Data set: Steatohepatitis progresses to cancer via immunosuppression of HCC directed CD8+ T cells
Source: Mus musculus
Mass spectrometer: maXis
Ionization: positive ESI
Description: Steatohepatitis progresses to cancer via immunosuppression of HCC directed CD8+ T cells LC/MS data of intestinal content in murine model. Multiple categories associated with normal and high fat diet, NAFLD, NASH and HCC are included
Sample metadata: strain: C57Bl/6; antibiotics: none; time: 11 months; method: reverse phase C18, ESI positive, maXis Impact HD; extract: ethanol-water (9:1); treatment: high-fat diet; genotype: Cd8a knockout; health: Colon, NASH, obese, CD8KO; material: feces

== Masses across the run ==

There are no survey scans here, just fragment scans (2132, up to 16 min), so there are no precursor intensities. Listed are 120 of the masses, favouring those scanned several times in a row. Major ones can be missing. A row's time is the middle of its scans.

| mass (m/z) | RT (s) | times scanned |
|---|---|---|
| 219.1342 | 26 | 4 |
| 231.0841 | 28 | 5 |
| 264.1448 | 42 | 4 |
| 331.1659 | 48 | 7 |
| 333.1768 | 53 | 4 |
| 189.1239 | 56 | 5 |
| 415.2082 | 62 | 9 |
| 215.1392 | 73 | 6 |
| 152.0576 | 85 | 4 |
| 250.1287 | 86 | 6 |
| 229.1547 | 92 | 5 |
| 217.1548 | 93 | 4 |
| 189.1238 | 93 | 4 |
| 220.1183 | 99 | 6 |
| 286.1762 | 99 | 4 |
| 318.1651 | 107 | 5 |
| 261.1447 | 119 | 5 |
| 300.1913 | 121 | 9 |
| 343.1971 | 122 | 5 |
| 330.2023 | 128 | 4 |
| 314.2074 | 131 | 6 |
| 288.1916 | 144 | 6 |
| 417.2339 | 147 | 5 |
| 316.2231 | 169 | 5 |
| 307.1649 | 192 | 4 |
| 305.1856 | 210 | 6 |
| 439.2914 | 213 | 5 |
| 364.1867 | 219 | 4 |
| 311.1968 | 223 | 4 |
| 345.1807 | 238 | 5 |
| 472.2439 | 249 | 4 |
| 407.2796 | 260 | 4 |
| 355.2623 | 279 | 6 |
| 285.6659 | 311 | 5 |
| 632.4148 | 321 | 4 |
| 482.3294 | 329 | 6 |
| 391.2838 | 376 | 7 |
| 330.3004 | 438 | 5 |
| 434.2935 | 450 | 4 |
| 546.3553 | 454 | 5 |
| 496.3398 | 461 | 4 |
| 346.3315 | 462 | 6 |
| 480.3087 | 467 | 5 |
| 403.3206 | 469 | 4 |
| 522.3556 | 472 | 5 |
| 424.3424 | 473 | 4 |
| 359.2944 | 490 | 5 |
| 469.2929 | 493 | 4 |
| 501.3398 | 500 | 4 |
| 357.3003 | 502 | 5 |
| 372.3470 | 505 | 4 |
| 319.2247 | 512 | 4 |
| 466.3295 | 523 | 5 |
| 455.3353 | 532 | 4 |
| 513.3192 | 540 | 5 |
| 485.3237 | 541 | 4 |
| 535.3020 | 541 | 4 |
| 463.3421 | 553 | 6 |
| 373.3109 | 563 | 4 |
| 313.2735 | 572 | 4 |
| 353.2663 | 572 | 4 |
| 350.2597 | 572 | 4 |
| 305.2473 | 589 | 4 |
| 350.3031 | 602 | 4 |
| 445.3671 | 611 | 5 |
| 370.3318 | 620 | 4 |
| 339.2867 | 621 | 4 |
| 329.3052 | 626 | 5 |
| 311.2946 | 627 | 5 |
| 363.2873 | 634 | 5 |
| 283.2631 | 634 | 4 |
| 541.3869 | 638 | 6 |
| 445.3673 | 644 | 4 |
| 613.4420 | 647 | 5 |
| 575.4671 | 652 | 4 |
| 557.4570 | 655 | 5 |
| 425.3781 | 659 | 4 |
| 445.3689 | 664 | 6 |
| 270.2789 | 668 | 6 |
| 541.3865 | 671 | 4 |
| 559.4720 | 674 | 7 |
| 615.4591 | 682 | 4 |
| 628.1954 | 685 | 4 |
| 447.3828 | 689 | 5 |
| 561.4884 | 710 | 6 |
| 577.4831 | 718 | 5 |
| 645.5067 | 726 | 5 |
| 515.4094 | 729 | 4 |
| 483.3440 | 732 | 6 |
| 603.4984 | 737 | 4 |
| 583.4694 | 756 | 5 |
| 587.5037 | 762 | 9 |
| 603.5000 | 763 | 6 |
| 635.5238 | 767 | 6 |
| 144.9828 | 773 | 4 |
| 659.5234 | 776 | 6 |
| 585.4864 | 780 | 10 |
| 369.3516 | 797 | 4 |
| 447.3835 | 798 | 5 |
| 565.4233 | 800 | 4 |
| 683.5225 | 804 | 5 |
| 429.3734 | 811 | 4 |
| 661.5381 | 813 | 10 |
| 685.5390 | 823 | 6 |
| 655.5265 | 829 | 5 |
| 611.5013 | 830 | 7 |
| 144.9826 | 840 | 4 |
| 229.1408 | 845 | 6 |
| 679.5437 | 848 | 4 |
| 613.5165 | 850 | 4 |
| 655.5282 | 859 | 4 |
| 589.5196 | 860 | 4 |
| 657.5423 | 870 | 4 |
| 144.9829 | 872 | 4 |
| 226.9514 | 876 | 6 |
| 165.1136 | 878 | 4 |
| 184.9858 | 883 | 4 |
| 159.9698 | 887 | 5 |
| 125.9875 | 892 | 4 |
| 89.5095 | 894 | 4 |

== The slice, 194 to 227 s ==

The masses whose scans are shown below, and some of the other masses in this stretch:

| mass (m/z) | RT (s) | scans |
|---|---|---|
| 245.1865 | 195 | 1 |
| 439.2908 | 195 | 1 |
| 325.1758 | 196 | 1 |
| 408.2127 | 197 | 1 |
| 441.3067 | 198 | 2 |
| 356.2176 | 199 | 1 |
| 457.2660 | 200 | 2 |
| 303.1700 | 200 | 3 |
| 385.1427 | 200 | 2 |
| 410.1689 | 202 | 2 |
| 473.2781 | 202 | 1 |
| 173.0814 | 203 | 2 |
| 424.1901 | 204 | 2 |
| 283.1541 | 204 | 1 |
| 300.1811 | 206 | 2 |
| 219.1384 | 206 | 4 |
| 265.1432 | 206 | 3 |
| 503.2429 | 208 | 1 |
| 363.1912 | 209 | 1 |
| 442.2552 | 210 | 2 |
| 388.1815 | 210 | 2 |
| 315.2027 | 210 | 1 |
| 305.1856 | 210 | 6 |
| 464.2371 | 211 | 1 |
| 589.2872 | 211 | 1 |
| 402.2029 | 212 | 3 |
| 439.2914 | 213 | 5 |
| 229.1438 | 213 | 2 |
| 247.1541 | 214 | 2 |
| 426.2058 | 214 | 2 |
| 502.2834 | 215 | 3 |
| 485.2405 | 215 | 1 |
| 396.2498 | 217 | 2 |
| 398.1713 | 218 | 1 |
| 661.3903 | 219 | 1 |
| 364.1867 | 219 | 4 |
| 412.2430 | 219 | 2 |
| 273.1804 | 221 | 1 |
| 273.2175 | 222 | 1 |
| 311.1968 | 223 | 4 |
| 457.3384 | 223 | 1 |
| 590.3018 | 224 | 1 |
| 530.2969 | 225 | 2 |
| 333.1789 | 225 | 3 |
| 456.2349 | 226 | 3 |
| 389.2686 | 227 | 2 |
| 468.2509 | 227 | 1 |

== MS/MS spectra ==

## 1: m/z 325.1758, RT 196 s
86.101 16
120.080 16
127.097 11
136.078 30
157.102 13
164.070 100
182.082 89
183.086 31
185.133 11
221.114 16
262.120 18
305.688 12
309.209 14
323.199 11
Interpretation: Best ion formula, uncertain: C16H25N2O5+. This ion alone may not settle the call.

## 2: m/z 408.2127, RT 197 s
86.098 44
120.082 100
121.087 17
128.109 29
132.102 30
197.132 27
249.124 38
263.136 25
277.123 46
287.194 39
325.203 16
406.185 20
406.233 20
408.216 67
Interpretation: Assigned product ions: 249.124 C13H17N2O3+, 120.082 C8H10N+. Best ion formula, uncertain: C20H30N3O6+.

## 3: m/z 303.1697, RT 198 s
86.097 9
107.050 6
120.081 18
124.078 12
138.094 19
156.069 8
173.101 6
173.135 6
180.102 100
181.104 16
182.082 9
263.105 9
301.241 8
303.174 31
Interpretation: Ion C17H23N2O3+, likely [M+H]+ of C17H22N2O3; structure open. A better scan would help confirm this. Estimated probability 0.80.

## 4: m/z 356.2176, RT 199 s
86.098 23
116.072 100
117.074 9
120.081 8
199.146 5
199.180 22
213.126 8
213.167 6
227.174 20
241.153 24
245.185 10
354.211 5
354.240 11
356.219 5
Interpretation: Peaks explained: 120.081 C8H10N+, 116.072 C5H10NO2+. Best ion formula, uncertain: C17H30N3O5+.

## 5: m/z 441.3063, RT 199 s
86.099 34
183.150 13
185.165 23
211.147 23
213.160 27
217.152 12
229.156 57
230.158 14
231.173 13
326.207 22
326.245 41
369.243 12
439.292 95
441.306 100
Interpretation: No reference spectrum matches. Formula: undetermined.

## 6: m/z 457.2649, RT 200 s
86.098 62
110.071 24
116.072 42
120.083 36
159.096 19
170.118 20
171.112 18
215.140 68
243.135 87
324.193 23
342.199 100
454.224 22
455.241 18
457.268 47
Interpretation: Best ion formula, uncertain: C21H37N4O7+. A better scan would help confirm this.

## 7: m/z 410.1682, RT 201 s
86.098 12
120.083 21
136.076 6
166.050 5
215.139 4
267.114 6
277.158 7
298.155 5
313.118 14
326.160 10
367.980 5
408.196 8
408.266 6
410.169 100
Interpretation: The ion is C20H25N3NaO5+. This ion alone may not settle the call.

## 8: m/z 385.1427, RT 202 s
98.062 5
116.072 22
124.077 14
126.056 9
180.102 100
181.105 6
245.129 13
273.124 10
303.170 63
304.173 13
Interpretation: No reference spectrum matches. Candidate ion formulas, none certain: C17H25N2O6S+ 0.12. Small ions: 116.072 C5H10NO2+.

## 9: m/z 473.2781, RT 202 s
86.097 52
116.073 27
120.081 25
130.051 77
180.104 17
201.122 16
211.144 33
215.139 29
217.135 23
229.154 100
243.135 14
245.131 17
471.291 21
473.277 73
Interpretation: Best ion formula, uncertain: C25H37N4O5+. A better scan would help confirm this.

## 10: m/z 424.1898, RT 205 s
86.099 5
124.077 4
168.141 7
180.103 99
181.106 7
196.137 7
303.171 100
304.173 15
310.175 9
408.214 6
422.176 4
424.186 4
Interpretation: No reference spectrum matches. Candidate ion formulas, none certain: C20H30N3O5S+ 0.19.

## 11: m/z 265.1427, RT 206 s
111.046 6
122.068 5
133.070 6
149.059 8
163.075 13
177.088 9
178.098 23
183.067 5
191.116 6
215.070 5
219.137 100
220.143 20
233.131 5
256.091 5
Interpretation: The ion is C15H21O4+. A better scan would help confirm this.

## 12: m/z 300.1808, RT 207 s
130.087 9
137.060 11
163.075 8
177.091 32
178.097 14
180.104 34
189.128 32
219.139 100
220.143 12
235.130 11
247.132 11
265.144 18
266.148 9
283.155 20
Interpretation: Best ion formula, uncertain: C15H26NO5+. This ion alone may not settle the call. Estimated probability 0.85.

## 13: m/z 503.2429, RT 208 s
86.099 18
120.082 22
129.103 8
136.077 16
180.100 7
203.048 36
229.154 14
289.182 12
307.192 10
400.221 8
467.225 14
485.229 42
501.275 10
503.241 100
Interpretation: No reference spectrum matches. Formula: undetermined. Losses from the precursor: 2 H2O to 467.225. Small ions: 136.077 C8H10NO+, 129.103 C6H13N2O+, 120.082 C8H10N+.

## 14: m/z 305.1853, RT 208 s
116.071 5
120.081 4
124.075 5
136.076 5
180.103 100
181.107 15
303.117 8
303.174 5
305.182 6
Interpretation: Ion C17H25N2O3+, likely [M+H]+ of C17H24N2O3; structure open. A better scan would help confirm this. Estimated probability 0.80.

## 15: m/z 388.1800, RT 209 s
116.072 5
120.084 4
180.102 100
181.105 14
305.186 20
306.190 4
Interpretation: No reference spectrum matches. Formula: undetermined. Small ions: 116.072 C5H10NO2+.

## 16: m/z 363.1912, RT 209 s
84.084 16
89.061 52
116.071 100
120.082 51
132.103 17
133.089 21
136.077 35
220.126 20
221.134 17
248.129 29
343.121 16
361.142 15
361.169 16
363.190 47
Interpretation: Assigned product ions: 120.082 C8H10N+, 116.071 C5H10NO2+. Best ion formula, uncertain: C19H27N2O5+. Estimated probability 0.57.
Candidates for C19H26N2O5 [M+H]+, with the chance of each: 0.38 CC(C)(C)OC(=O)NC(Cc1ccccc1)C(=O)N1CCCC1C(=O)O | 0.62 not listed

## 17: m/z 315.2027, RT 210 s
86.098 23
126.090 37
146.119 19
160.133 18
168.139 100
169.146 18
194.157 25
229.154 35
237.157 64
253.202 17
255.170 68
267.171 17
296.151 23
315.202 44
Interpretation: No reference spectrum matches. Formula: undetermined. Losses from the precursor: C6H6 to 237.157, C6H10O4 to 169.146. Small ions: 168.139 C10H18NO+, 146.119 C7H16NO2+.

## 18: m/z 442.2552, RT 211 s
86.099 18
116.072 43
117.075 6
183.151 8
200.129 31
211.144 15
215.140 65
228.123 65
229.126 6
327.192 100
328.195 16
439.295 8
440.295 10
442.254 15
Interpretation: Tentatively COC(=O)CCC(=O)NC(CC(C)C)C(=O)NC(C(=O)N1CCCC1C(=O)O)C(C)C or a related isomer (C21H35N3O7, [M+H]+). Estimated probability 0.52.
Candidates for C21H35N3O7 [M+H]+, with the chance of each: 0.11 COC(=O)CCC(=O)NC(CC(C)C)C(=O)NC(C(=O)N1CCCC1C(=O)O)C(C)C | 0.03 CC(C)CC(NC(=O)CCCC(=O)O)C(=O)NC(C(=O)N1CCCC1C(=O)O)C(C)C (in silico) | 0.86 not listed

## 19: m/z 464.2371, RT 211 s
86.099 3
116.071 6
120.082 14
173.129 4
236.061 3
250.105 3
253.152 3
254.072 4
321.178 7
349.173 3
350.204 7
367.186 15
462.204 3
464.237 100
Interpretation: Appears at about the same time as scan 18, and the two masses fit one molecule, C21H35N3O7, as [M+H]+ there and [M+Na]+ here. That would make the ion C21H35N3NaO7+.

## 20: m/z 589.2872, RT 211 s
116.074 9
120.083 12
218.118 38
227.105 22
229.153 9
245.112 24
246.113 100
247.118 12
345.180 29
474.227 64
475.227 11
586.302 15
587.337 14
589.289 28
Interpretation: Fragments: 474.227 C24H32N3O7+, 246.113 C14H16NO3+, 218.118 C13H16NO2+. Ion C29H41N4O9+, likely [M+H]+ of C29H40N4O9; structure open. Estimated probability 0.90.

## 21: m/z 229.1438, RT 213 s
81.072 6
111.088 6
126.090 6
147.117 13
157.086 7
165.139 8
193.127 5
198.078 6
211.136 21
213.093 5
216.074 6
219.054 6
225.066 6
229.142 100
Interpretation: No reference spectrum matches. Formula: undetermined. Small ions: 165.139 C10H17N2+.

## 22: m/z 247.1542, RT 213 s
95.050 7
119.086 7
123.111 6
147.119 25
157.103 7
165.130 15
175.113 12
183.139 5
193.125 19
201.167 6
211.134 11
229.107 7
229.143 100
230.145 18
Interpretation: Best ion formula, uncertain: C12H23O5+. A better scan would help confirm this.

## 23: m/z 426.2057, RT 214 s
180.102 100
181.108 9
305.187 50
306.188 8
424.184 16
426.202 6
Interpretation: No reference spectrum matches. Candidate ion formulas, none certain: C20H32N3O5S+ 0.10.

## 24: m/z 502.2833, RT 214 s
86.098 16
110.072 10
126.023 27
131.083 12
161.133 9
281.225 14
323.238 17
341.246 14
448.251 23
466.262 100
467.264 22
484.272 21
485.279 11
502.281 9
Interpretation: Best ion formula, uncertain: C25H44NO7S+. A better scan would help confirm this.

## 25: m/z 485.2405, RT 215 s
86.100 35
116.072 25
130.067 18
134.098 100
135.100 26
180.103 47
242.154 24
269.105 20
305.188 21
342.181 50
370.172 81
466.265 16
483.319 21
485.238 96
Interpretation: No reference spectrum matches. Formula: undetermined. Small ions: 134.098 C9H12N+, 116.072 C5H10NO2+.

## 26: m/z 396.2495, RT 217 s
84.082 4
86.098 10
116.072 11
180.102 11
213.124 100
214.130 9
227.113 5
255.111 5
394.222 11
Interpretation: Fragment formulas: 213.124 C10H17N2O3+, 180.102 C10H14NO2+. Ion C20H34N3O5+, likely [M+H]+ of C20H33N3O5; structure open. Estimated probability 0.82.
Candidates for C20H33N3O5 [M+H]+, with the chance of each: 0.09 CCCC(=O)NC(C(=O)N1CCCC1C(=O)N1CCCC1C(=O)O)C(C)CC (in silico) | 0.03 CCCN1C(=O)OC2(CCCN(C3CCN(C(=O)OC(C)(C)C)CC3)C2)C1=O | 0.88 not listed

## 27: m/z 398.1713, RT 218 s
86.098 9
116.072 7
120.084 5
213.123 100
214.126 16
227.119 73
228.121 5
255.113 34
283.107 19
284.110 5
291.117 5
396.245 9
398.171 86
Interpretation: Ion C21H24N3O5+, likely [M+H]+ of C21H23N3O5; structure open. A better scan would help confirm this. Estimated probability 0.74.

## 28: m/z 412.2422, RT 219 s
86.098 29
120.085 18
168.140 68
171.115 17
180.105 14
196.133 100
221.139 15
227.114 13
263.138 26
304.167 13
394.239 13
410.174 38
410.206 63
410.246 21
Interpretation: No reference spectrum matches. Formula: undetermined. Small ions: 168.140 C10H18NO+.

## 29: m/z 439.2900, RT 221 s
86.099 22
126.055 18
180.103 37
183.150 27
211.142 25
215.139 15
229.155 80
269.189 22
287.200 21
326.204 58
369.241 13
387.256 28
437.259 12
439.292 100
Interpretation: The ion is C22H39N4O5+. A better scan would help confirm this.

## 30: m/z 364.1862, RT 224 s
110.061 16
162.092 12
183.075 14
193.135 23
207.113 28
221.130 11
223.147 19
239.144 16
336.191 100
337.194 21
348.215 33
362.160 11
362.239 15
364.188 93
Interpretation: Best ion formula, uncertain: C18H26N3O5+. A better scan would help confirm this.

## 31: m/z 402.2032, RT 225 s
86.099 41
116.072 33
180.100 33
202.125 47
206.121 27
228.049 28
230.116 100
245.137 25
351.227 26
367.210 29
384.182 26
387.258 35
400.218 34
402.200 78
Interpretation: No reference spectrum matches. Formula: undetermined.

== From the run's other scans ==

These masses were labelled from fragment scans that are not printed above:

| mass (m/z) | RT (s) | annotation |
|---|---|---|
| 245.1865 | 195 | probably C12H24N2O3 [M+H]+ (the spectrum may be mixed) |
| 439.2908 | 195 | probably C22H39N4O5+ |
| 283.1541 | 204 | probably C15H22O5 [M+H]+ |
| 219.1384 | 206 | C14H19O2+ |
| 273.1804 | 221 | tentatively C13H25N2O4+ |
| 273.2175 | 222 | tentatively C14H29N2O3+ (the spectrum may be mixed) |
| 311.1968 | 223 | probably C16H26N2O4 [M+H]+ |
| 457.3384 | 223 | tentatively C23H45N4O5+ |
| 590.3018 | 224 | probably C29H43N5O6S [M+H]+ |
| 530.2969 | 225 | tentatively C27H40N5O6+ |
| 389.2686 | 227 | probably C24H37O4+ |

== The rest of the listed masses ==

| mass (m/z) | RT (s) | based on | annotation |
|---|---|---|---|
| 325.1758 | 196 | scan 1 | tentatively C16H25N2O5+ |
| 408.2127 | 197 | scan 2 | tentatively C20H30N3O6+ |
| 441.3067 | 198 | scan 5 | unlabelled |
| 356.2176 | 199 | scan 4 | tentatively C17H30N3O5+ |
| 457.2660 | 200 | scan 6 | tentatively C21H37N4O7+ |
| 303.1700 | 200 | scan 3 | probably C17H22N2O3 [M+H]+ |
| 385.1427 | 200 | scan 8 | unlabelled |
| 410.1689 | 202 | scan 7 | probably C20H25N3NaO5+ |
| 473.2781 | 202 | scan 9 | tentatively C25H37N4O5+ |
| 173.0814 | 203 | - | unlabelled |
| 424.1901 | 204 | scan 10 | unlabelled |
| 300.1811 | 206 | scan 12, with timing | probably [M+NH4]+ of the molecule that gives 283.1541 (C15H22O5) |
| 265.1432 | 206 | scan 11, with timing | probably [M+H-H2O]+ of the molecule that gives 283.1541 (C15H22O5) |
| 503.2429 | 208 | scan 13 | unlabelled |
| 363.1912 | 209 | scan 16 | tentatively C19H27N2O5+ |
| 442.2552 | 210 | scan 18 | tentatively COC(=O)CCC(=O)NC(CC(C)C)C(=O)NC(C(=O)N1CCCC1C(=O)O)C(C)C or an isomer, C21H35N3O7 [M+H]+ |
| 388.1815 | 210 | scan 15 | unlabelled |
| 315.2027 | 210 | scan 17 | unlabelled |
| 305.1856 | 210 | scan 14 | probably C17H24N2O3 [M+H]+ |
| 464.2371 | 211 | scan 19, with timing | probably [M+Na]+ of the molecule that gives 442.2552 (C21H35N3O7) |
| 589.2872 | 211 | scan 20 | probably C29H40N4O9 [M+H]+ |
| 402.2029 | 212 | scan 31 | unlabelled |
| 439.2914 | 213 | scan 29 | probably C22H39N4O5+ |
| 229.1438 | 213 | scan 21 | unlabelled |
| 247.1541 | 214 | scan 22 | tentatively C12H23O5+ |
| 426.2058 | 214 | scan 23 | unlabelled |
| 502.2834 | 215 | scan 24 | tentatively C25H44NO7S+ |
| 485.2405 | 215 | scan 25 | unlabelled |
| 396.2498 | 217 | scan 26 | probably C20H33N3O5 [M+H]+ |
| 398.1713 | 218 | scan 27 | probably C21H23N3O5 [M+H]+ |
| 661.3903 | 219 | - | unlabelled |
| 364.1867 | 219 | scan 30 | tentatively C18H26N3O5+ |
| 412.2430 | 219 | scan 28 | unlabelled |
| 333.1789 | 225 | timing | probably [M+Na]+ of the molecule that gives 311.1968 (C16H26N2O4) |
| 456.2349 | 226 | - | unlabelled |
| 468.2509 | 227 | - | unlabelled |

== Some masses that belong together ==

- At 204 s, 3 masses probably come from one molecule, C15H22O5: 283.1541 [M+H]+, 300.1811 [M+NH4]+ and 265.1432 [M+H-H2O]+.
- At 210 s, 2 masses probably come from one molecule, tentatively COC(=O)CCC(=O)NC(CC(C)C)C(=O)NC(C(=O)N1CCCC1C(=O)O)C(C)C or an isomer (C21H35N3O7): 442.2552 [M+H]+ and 464.2371 [M+Na]+.
- At 223 s, 2 masses probably come from one molecule, C16H26N2O4: 311.1968 [M+H]+ and 333.1789 [M+Na]+.